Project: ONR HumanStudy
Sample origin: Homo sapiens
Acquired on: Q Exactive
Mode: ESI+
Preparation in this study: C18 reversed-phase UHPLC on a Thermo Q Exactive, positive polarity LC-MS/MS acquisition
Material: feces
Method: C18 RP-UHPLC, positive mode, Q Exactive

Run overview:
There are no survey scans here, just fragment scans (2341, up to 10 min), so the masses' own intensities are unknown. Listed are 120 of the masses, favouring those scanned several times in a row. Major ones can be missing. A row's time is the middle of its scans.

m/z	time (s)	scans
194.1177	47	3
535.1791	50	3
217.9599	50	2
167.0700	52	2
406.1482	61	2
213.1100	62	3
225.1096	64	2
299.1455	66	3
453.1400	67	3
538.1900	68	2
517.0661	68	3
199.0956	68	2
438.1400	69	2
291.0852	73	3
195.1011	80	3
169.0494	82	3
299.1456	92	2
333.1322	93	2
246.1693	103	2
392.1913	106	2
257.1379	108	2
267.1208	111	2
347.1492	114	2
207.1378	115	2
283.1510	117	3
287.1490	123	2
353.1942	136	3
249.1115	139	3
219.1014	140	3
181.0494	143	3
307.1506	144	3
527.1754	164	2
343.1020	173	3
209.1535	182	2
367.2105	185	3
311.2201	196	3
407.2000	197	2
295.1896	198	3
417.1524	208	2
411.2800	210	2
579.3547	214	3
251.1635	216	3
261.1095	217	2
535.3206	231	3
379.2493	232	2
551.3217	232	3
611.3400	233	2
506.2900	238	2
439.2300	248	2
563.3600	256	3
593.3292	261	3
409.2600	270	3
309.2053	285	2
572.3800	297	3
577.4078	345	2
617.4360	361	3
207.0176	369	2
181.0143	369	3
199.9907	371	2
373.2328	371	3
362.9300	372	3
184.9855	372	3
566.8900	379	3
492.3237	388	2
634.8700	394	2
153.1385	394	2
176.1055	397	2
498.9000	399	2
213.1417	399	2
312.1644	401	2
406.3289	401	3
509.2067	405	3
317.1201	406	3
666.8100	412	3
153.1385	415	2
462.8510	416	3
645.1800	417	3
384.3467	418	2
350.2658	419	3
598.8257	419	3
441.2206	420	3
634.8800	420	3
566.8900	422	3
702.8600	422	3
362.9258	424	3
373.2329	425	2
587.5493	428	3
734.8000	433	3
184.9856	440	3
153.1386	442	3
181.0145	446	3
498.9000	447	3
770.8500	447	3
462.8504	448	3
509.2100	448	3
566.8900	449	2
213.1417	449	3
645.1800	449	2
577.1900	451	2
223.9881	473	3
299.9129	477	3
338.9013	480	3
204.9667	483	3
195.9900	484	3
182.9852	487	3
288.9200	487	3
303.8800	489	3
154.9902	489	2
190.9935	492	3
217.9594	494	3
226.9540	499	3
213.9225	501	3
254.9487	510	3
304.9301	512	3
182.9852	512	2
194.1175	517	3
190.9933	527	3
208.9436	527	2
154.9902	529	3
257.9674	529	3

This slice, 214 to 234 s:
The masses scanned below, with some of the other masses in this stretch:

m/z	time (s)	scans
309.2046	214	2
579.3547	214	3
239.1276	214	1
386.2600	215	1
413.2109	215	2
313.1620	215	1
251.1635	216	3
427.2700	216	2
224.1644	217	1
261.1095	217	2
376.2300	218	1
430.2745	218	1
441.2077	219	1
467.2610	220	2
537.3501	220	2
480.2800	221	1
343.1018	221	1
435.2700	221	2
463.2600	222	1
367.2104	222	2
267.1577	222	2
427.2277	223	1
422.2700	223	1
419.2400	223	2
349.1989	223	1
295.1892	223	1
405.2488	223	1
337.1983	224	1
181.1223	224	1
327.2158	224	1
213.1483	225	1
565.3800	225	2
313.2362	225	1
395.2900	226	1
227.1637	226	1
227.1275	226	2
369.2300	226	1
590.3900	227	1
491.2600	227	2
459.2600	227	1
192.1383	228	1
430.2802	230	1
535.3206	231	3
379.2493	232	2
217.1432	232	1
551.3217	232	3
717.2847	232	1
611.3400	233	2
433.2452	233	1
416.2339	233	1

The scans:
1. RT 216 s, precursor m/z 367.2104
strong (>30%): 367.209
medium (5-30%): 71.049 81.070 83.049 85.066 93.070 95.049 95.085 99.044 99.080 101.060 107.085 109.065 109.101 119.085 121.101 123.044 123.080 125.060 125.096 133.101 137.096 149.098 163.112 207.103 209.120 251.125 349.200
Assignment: Best ion formula, uncertain: C20H31O6+.
Fragment ions: 71.049 C4H7O+ | 81.070 C6H9+ | 83.049 C5H7O+ | 85.066 C5H9O+ | 93.070 C7H9+ | 95.049 C6H7O+ | 95.085 C7H11+ | 99.044 C5H7O2+ | 99.080 C6H11O+ | 101.060 C5H9O2+ | 107.085 C8H11+ | 109.065 C7H9O+ | 109.101 C8H13+ | 119.085 C9H11+ | 123.044 C7H7O2+ | 125.060 C7H9O2+ | 133.101 C10H13+ | 137.096 C9H13O+ | 163.112 C11H15O+ | 207.103 C12H15O3+ (loss of C8H16O3) | 349.200 C20H29O5+ (loss of H2O) | 367.209 precursor

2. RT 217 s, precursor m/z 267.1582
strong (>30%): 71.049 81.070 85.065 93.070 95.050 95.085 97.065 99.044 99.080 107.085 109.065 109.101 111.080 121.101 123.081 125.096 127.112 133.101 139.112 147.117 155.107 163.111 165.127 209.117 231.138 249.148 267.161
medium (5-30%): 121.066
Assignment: Ion formula C15H23O4+; adduct and structure open.
Structure candidates, most likely first: 8% CC1=COC2OC3(C)CCC4C(C)CCC1C24OO3 as [M+H]+ | 6% Dihydroartemisinin, CC1CCC2C(C)C(O)OC3OC4(C)CCC1C32OO4 as [M+H-H2O]+ | 86% none of these
Fragment ions: 71.049 C4H7O+ (loss of C11H16O3) | 81.070 C6H9+ (loss of C9H14O4) | 85.065 C5H9O+ (loss of C10H14O3) | 93.070 C7H9+ (loss of C8H14O4) | 95.050 C6H7O+ (loss of C9H16O3) | 95.085 C7H11+ (loss of C8H12O4) | 97.065 C6H9O+ (loss of C9H14O3) | 99.044 C5H7O2+ (loss of C10H16O2) | 99.080 C6H11O+ (loss of C9H12O3) | 107.085 C8H11+ (loss of C7H12O4) | 109.065 C7H9O+ (loss of C8H14O3) | 109.101 C8H13+ (loss of C7H10O4) | 111.080 C7H11O+ (loss of C8H12O3) | 121.066 C8H9O+ (loss of C7H14O3) | 127.112 C8H15O+ (loss of C7H8O3) | 133.101 C10H13+ (loss of C5H10O4) | 139.112 C9H15O+ (loss of C6H8O3) | 147.117 C11H15+ (loss of C4H8O4) | 155.107 C9H15O2+ (loss of C6H8O2) | 163.111 C11H15O+ (loss of C4H8O3) | 165.127 C11H17O+ (loss of C4H6O3) | 209.117 C12H17O3+ (loss of C3H6O) | 231.138 C15H19O2+ (loss of 2 H2O) | 249.148 C15H21O3+ (loss of H2O) | 267.161 precursor

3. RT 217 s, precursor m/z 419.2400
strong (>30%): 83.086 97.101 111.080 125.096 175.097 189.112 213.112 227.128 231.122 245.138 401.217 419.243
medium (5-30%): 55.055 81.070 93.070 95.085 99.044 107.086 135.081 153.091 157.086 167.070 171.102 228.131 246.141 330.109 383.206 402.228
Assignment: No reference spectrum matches. Formula candidates: C24H35O6+ 0.10. Low-mass fragments fit 107.086 C8H11+, 97.101 C7H13+, 95.085 C7H11+, 93.070 C7H9+, 83.086 C6H11+, 81.070 C6H9+, 55.055 C4H7+.

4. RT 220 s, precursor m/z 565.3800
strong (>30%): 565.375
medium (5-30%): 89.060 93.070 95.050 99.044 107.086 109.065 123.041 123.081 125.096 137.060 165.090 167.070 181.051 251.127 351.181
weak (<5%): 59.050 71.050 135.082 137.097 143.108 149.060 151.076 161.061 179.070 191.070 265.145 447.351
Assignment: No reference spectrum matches. No confident formula. Low-mass fragments fit 143.108 C8H15O2+, 137.097 C9H13O+, 107.086 C8H11+, 93.070 C7H9+, 89.060 C4H9O2+, 59.050 C3H7O+. Often a marker: 89.060 (polyethylene glycol unit); isomers are possible.

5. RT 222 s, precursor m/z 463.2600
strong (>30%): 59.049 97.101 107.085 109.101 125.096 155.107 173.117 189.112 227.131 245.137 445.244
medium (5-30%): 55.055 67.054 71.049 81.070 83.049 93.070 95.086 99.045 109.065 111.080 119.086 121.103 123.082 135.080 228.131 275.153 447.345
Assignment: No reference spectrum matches. No confident formula. Low-mass fragments fit 119.086 C9H11+, 109.101 C8H13+, 107.085 C8H11+, 97.101 C7H13+, 95.086 C7H11+, 93.070 C7H9+, 81.070 C6H9+, 67.054 C5H7+, 59.049 C3H7O+, 55.055 C4H7+.

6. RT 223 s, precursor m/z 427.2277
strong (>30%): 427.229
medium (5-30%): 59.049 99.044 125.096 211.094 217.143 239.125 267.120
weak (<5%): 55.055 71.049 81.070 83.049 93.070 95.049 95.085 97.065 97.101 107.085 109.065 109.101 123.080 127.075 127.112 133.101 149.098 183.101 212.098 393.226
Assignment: Best ion formula, uncertain: C20H36NaO8+.
Fragment ions: 55.055 C4H7+ | 59.049 C3H7O+ | 71.049 C4H7O+ | 81.070 C6H9+ | 83.049 C5H7O+ | 93.070 C7H9+ | 95.049 C6H7O+ | 95.085 C7H11+ | 97.065 C6H9O+ | 97.101 C7H13+ | 99.044 C5H7O2+ | 107.085 C8H11+ | 109.065 C7H9O+ | 109.101 C8H13+ | 127.075 C7H11O2+ | 127.112 C8H15O+ | 133.101 C10H13+ | 211.094 C9H16NaO4+ | 217.143 C11H21O4+ | 239.125 C11H20NaO4+ (loss of C9H16O4) | 267.120 C12H20NaO5+ (loss of C8H16O3) | 427.229 precursor

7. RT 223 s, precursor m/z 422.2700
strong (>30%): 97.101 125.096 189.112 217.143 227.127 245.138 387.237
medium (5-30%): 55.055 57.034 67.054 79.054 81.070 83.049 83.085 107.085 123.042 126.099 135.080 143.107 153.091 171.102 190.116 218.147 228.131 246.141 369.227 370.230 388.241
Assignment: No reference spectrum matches. No confident formula. Low-mass fragments fit 97.101 C7H13+, 83.085 C6H11+, 81.070 C6H9+, 79.054 C6H7+, 67.054 C5H7+, 57.034 C3H5O+, 55.055 C4H7+.

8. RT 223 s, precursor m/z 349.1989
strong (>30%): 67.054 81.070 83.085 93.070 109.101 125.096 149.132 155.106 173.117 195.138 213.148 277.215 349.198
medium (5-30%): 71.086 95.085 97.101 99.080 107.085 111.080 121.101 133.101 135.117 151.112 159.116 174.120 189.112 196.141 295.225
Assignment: Best ion formula, uncertain: C18H30NaO5+.
Fragment ions: 67.054 C5H7+ | 71.086 C5H11+ | 81.070 C6H9+ | 83.085 C6H11+ | 93.070 C7H9+ | 95.085 C7H11+ | 97.101 C7H13+ | 99.080 C6H11O+ | 107.085 C8H11+ | 109.101 C8H13+ | 111.080 C7H11O+ | 133.101 C10H13+ | 135.117 C10H15+ | 149.132 C11H17+ | 151.112 C10H15O+ (loss of C8H15NaO4) | 155.106 C9H15O2+ (loss of C9H15NaO3) | 159.116 C12H15+ | 173.117 C9H17O3+ (loss of C9H13NaO2) | 189.112 C9H17O4+ (loss of C9H13NaO) | 195.138 C12H19O2+ (loss of C6H11NaO3) | 213.148 C12H21O3+ (loss of C6H9NaO2) | 349.198 precursor

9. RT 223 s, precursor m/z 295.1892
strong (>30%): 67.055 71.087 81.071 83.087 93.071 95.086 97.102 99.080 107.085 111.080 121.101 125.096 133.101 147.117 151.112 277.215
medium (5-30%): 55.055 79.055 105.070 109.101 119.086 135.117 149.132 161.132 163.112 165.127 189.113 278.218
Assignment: Best ion formula, uncertain: C17H27O4+.
Fragment ions: 55.055 C4H7+ | 67.055 C5H7+ | 71.087 C5H11+ | 79.055 C6H7+ | 81.071 C6H9+ | 83.087 C6H11+ | 93.071 C7H9+ | 95.086 C7H11+ | 97.102 C7H13+ (loss of C10H14O4) | 99.080 C6H11O+ (loss of C11H16O3) | 105.070 C8H9+ (loss of C9H18O4) | 107.085 C8H11+ (loss of C9H16O4) | 109.101 C8H13+ (loss of C9H14O4) | 111.080 C7H11O+ (loss of C10H16O3) | 119.086 C9H11+ (loss of C8H16O4) | 133.101 C10H13+ (loss of C7H14O4) | 135.117 C10H15+ (loss of C7H12O4) | 147.117 C11H15+ (loss of C6H12O4) | 149.132 C11H17+ (loss of C6H10O4) | 151.112 C10H15O+ (loss of C7H12O3) | 161.132 C12H17+ (loss of C5H10O4) | 163.112 C11H15O+ (loss of C6H12O3) | 165.127 C11H17O+ (loss of C6H10O3) | 189.113 C9H17O4+ (loss of C8H10)

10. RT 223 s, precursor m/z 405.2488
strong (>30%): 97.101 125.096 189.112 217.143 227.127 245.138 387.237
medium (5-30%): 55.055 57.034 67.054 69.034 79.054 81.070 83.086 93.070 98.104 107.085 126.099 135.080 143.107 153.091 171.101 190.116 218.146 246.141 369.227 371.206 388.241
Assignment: Best ion formula, uncertain: C20H37O8+.
Fragment ions: 55.055 C4H7+ | 57.034 C3H5O+ | 67.054 C5H7+ | 69.034 C4H5O+ | 79.054 C6H7+ | 81.070 C6H9+ | 83.086 C6H11+ | 93.070 C7H9+ | 97.101 C7H13+ | 107.085 C8H11+ | 143.107 C8H15O2+ | 153.091 C9H13O2+ | 171.101 C9H15O3+ | 189.112 C9H17O4+ | 217.143 C11H21O4+ (loss of C9H16O4) | 227.127 C12H19O4+ (loss of C8H18O4) | 245.138 C12H21O5+ (loss of C8H16O3) | 369.227 C20H33O6+ (loss of 2 H2O) | 371.206 C19H31O7+ | 387.237 C20H35O7+ (loss of H2O)

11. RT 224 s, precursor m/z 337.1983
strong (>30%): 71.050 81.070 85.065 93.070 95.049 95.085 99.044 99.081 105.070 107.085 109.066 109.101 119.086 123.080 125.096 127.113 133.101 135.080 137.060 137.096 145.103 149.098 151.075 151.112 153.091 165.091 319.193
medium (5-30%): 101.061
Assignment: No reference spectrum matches. Formula candidates: C19H29O5+ 0.29. Low-mass fragments fit 133.101 C10H13+, 119.086 C9H11+, 109.101 C8H13+, 109.066 C7H9O+, 105.070 C8H9+, 101.061 C5H9O2+, 93.070 C7H9+, 81.070 C6H9+.

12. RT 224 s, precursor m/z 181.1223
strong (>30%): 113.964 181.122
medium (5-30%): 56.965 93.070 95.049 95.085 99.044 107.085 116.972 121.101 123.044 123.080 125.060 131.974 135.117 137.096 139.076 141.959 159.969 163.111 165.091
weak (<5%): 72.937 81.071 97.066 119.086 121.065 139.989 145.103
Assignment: Ion C11H17O2+, likely [M+H]+ of C11H16O2; structure open.
Fragment ions: 81.071 C6H9+ (loss of C5H8O2) | 93.070 C7H9+ (loss of C4H8O2) | 95.049 C6H7O+ (loss of C5H10O) | 95.085 C7H11+ (loss of C4H6O2) | 97.066 C6H9O+ (loss of C5H8O) | 99.044 C5H7O2+ (loss of C6H10) | 107.085 C8H11+ (loss of C3H6O2) | 119.086 C9H11+ (loss of C2H6O2) | 121.065 C8H9O+ (loss of C3H8O) | 123.044 C7H7O2+ (loss of C4H10) | 125.060 C7H9O2+ (loss of C4H8) | 135.117 C10H15+ (loss of CH2O2) | 137.096 C9H13O+ (loss of C2H4O) | 139.076 C8H11O2+ (loss of C3H6) | 163.111 C11H15O+ (loss of H2O) | 165.091 C10H13O2+ (loss of CH4) | 181.122 precursor

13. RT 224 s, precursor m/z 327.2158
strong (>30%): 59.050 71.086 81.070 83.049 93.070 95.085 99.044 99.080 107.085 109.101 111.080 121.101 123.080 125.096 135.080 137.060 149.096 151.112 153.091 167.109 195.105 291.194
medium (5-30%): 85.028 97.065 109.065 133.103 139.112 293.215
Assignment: Ion formula C18H31O5+; adduct and structure open. A better scan would help confirm this.
Fragment ions: 59.050 C3H7O+ | 71.086 C5H11+ | 81.070 C6H9+ | 83.049 C5H7O+ | 85.028 C4H5O2+ | 93.070 C7H9+ | 95.085 C7H11+ | 97.065 C6H9O+ | 99.044 C5H7O2+ | 99.080 C6H11O+ | 107.085 C8H11+ | 109.065 C7H9O+ | 109.101 C8H13+ | 111.080 C7H11O+ | 137.060 C8H9O2+ (loss of C10H22O3) | 139.112 C9H15O+ (loss of C9H16O4) | 151.112 C10H15O+ (loss of C8H16O4) | 153.091 C9H13O2+ (loss of C9H18O3) | 291.194 C18H27O3+ (loss of 2 H2O)

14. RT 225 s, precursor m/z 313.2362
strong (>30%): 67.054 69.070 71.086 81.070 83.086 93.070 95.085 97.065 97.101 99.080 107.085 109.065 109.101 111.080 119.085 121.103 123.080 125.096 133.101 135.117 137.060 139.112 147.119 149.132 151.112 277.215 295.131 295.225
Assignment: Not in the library, but it fragments like FA 18:2;O offset by +15.9949 = +O. Ion C18H33O4+, neutral C18H32O4. The link is tentative.
Fragment ions: 67.054 C5H7+ | 69.070 C5H9+ | 71.086 C5H11+ | 81.070 C6H9+ | 83.086 C6H11+ | 93.070 C7H9+ | 95.085 C7H11+ | 97.065 C6H9O+ | 97.101 C7H13+ | 99.080 C6H11O+ | 107.085 C8H11+ | 109.065 C7H9O+ | 109.101 C8H13+ | 111.080 C7H11O+ | 119.085 C9H11+ | 133.101 C10H13+ | 135.117 C10H15+ (loss of C8H18O4) | 139.112 C9H15O+ (loss of C9H18O3) | 149.132 C11H17+ (loss of C7H16O4) | 151.112 C10H15O+ (loss of C8H18O3) | 277.215 C18H29O2+ (loss of 2 H2O) | 295.225 C18H31O3+ (loss of H2O)

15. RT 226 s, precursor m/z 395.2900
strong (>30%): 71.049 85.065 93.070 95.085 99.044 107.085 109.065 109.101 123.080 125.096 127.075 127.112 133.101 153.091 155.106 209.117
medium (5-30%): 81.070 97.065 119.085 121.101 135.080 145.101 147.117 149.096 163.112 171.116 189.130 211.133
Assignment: Best ion formula, uncertain: C22H39N2O4+. A better scan would help confirm this.
Fragment ions: 71.049 C4H7O+ | 81.070 C6H9+ | 85.065 C5H9O+ | 93.070 C7H9+ | 95.085 C7H11+ | 97.065 C6H9O+ | 99.044 C5H7O2+ | 107.085 C8H11+ | 109.065 C7H9O+ | 109.101 C8H13+ | 119.085 C9H11+ | 127.075 C7H11O2+ | 127.112 C8H15O+ | 133.101 C10H13+ | 145.101 C11H13+ | 147.117 C11H15+ | 153.091 C9H13O2+ | 155.106 C9H15O2+ | 163.112 C11H15O+ | 171.116 C13H15+ | 209.117 C12H17O3+ (loss of C10H22N2O) | 211.133 C12H19O3+ (loss of C10H20N2O)

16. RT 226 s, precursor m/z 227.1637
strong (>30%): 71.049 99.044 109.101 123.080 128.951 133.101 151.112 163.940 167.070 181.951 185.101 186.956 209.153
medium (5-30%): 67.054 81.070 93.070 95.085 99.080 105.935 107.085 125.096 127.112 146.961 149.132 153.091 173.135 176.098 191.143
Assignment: Ion C13H23O3+, likely [M+H]+ of C13H22O3; structure open.
Fragment ions: 67.054 C5H7+ (loss of C8H16O3) | 71.049 C4H7O+ (loss of C9H16O2) | 81.070 C6H9+ (loss of C7H14O3) | 93.070 C7H9+ (loss of C6H14O3) | 95.085 C7H11+ (loss of C6H12O3) | 99.044 C5H7O2+ (loss of C8H16O) | 99.080 C6H11O+ (loss of C7H12O2) | 107.085 C8H11+ (loss of C5H12O3) | 109.101 C8H13+ (loss of C5H10O3) | 127.112 C8H15O+ (loss of C5H8O2) | 133.101 C10H13+ | 149.132 C11H17+ (loss of C2H6O3) | 151.112 C10H15O+ (loss of C3H8O2) | 153.091 C9H13O2+ (loss of C4H10O) | 191.143 C13H19O+ (loss of 2 H2O) | 209.153 C13H21O2+ (loss of H2O)

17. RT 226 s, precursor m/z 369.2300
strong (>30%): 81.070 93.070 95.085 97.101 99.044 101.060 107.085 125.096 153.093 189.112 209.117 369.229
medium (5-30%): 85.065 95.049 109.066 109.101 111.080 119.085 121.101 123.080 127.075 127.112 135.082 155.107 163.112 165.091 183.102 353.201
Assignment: Ion formula C20H33O6+; adduct and structure open.
Fragment ions: 81.070 C6H9+ | 85.065 C5H9O+ | 93.070 C7H9+ | 95.049 C6H7O+ | 95.085 C7H11+ | 97.101 C7H13+ | 99.044 C5H7O2+ | 101.060 C5H9O2+ | 107.085 C8H11+ | 109.066 C7H9O+ | 109.101 C8H13+ | 111.080 C7H11O+ | 119.085 C9H11+ | 127.075 C7H11O2+ | 127.112 C8H15O+ | 155.107 C9H15O2+ | 163.112 C11H15O+ | 165.091 C10H13O2+ | 183.102 C10H15O3+ (loss of C10H18O3) | 189.112 C9H17O4+ (loss of C11H16O2) | 209.117 C12H17O3+ (loss of C8H16O3) | 369.229 precursor

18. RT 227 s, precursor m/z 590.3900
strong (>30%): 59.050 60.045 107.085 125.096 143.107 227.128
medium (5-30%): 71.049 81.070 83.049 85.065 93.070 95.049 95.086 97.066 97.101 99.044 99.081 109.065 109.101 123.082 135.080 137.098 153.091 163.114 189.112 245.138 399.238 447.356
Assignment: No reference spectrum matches. Formula candidates: C30H56NO10+ 0.22. Low-mass fragments fit 109.101 C8H13+, 97.101 C7H13+, 97.066 C6H9O+, 95.086 C7H11+, 93.070 C7H9+, 81.070 C6H9+, 60.045 C2H6NO+, 59.050 C3H7O+.

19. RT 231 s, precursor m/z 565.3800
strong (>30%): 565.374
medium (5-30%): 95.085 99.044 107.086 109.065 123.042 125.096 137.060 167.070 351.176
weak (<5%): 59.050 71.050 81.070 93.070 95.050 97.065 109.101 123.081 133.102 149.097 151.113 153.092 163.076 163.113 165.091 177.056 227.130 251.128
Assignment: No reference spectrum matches. No confident formula. Low-mass fragments fit 151.113 C10H15O+, 109.101 C8H13+, 107.086 C8H11+, 95.085 C7H11+, 93.070 C7H9+, 81.070 C6H9+, 59.050 C3H7O+.

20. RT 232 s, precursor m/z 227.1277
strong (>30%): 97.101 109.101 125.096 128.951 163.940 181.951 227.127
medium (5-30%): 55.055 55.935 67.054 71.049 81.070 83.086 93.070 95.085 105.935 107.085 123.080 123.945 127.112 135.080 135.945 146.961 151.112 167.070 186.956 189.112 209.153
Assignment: Ion formula C12H19O4+; adduct and structure open. May be an in-source fragment.
Fragment ions: 55.055 C4H7+ (loss of C8H12O4) | 67.054 C5H7+ (loss of C7H12O4) | 71.049 C4H7O+ (loss of C8H12O3) | 81.070 C6H9+ (loss of C6H10O4) | 83.086 C6H11+ (loss of C6H8O4) | 93.070 C7H9+ (loss of C5H10O4) | 95.085 C7H11+ (loss of C5H8O4) | 97.101 C7H13+ (loss of C5H6O4) | 107.085 C8H11+ (loss of C4H8O4) | 109.101 C8H13+ (loss of C4H6O4) | 127.112 C8H15O+ (loss of C4H4O3) | 151.112 C10H15O+ (loss of C2H4O3) | 167.070 C9H11O3+ (loss of C3H8O) | 189.112 C9H17O4+ (loss of C3H2) | 227.127 precursor

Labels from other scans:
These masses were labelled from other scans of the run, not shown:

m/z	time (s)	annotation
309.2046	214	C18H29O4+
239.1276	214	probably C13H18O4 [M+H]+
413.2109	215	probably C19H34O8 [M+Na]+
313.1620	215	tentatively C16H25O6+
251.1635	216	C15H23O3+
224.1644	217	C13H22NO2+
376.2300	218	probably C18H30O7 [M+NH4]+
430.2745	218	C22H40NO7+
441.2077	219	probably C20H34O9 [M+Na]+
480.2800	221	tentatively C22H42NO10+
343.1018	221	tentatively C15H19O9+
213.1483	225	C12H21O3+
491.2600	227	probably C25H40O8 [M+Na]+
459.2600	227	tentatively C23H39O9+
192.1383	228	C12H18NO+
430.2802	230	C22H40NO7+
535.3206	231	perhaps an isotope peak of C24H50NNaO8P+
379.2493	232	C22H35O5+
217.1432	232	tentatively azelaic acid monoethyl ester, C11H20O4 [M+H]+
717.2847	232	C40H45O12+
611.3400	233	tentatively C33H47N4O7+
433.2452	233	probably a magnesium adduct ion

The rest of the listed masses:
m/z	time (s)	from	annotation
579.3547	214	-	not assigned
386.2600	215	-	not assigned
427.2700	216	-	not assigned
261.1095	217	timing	probably [M+Na]+ of the molecule that gives 239.1276 (C13H18O4)
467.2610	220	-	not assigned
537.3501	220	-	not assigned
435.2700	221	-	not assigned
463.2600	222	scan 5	not assigned
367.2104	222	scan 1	tentatively C20H31O6+
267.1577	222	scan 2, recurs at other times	C15H23O4+ (perhaps background, or a peak's tail)
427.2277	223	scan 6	tentatively C20H36NaO8+
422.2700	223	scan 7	not assigned
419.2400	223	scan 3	not assigned
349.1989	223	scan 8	tentatively C18H30NaO5+
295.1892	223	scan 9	tentatively C17H27O4+
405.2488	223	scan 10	tentatively C20H37O8+
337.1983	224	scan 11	not assigned
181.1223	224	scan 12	probably C11H16O2 [M+H]+
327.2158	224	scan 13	probably C18H31O5+
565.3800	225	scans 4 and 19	not assigned
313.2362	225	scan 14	C18H33O4+
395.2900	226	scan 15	tentatively C22H39N2O4+
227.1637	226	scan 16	probably C13H22O3 [M+H]+
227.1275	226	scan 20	C12H19O4+
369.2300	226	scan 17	C20H33O6+
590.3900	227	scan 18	not assigned
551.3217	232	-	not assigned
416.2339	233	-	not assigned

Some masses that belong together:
- At 214 s, 2 masses probably come from one molecule, C13H18O4: 239.1276 [M+H]+ and 261.1095 [M+Na]+.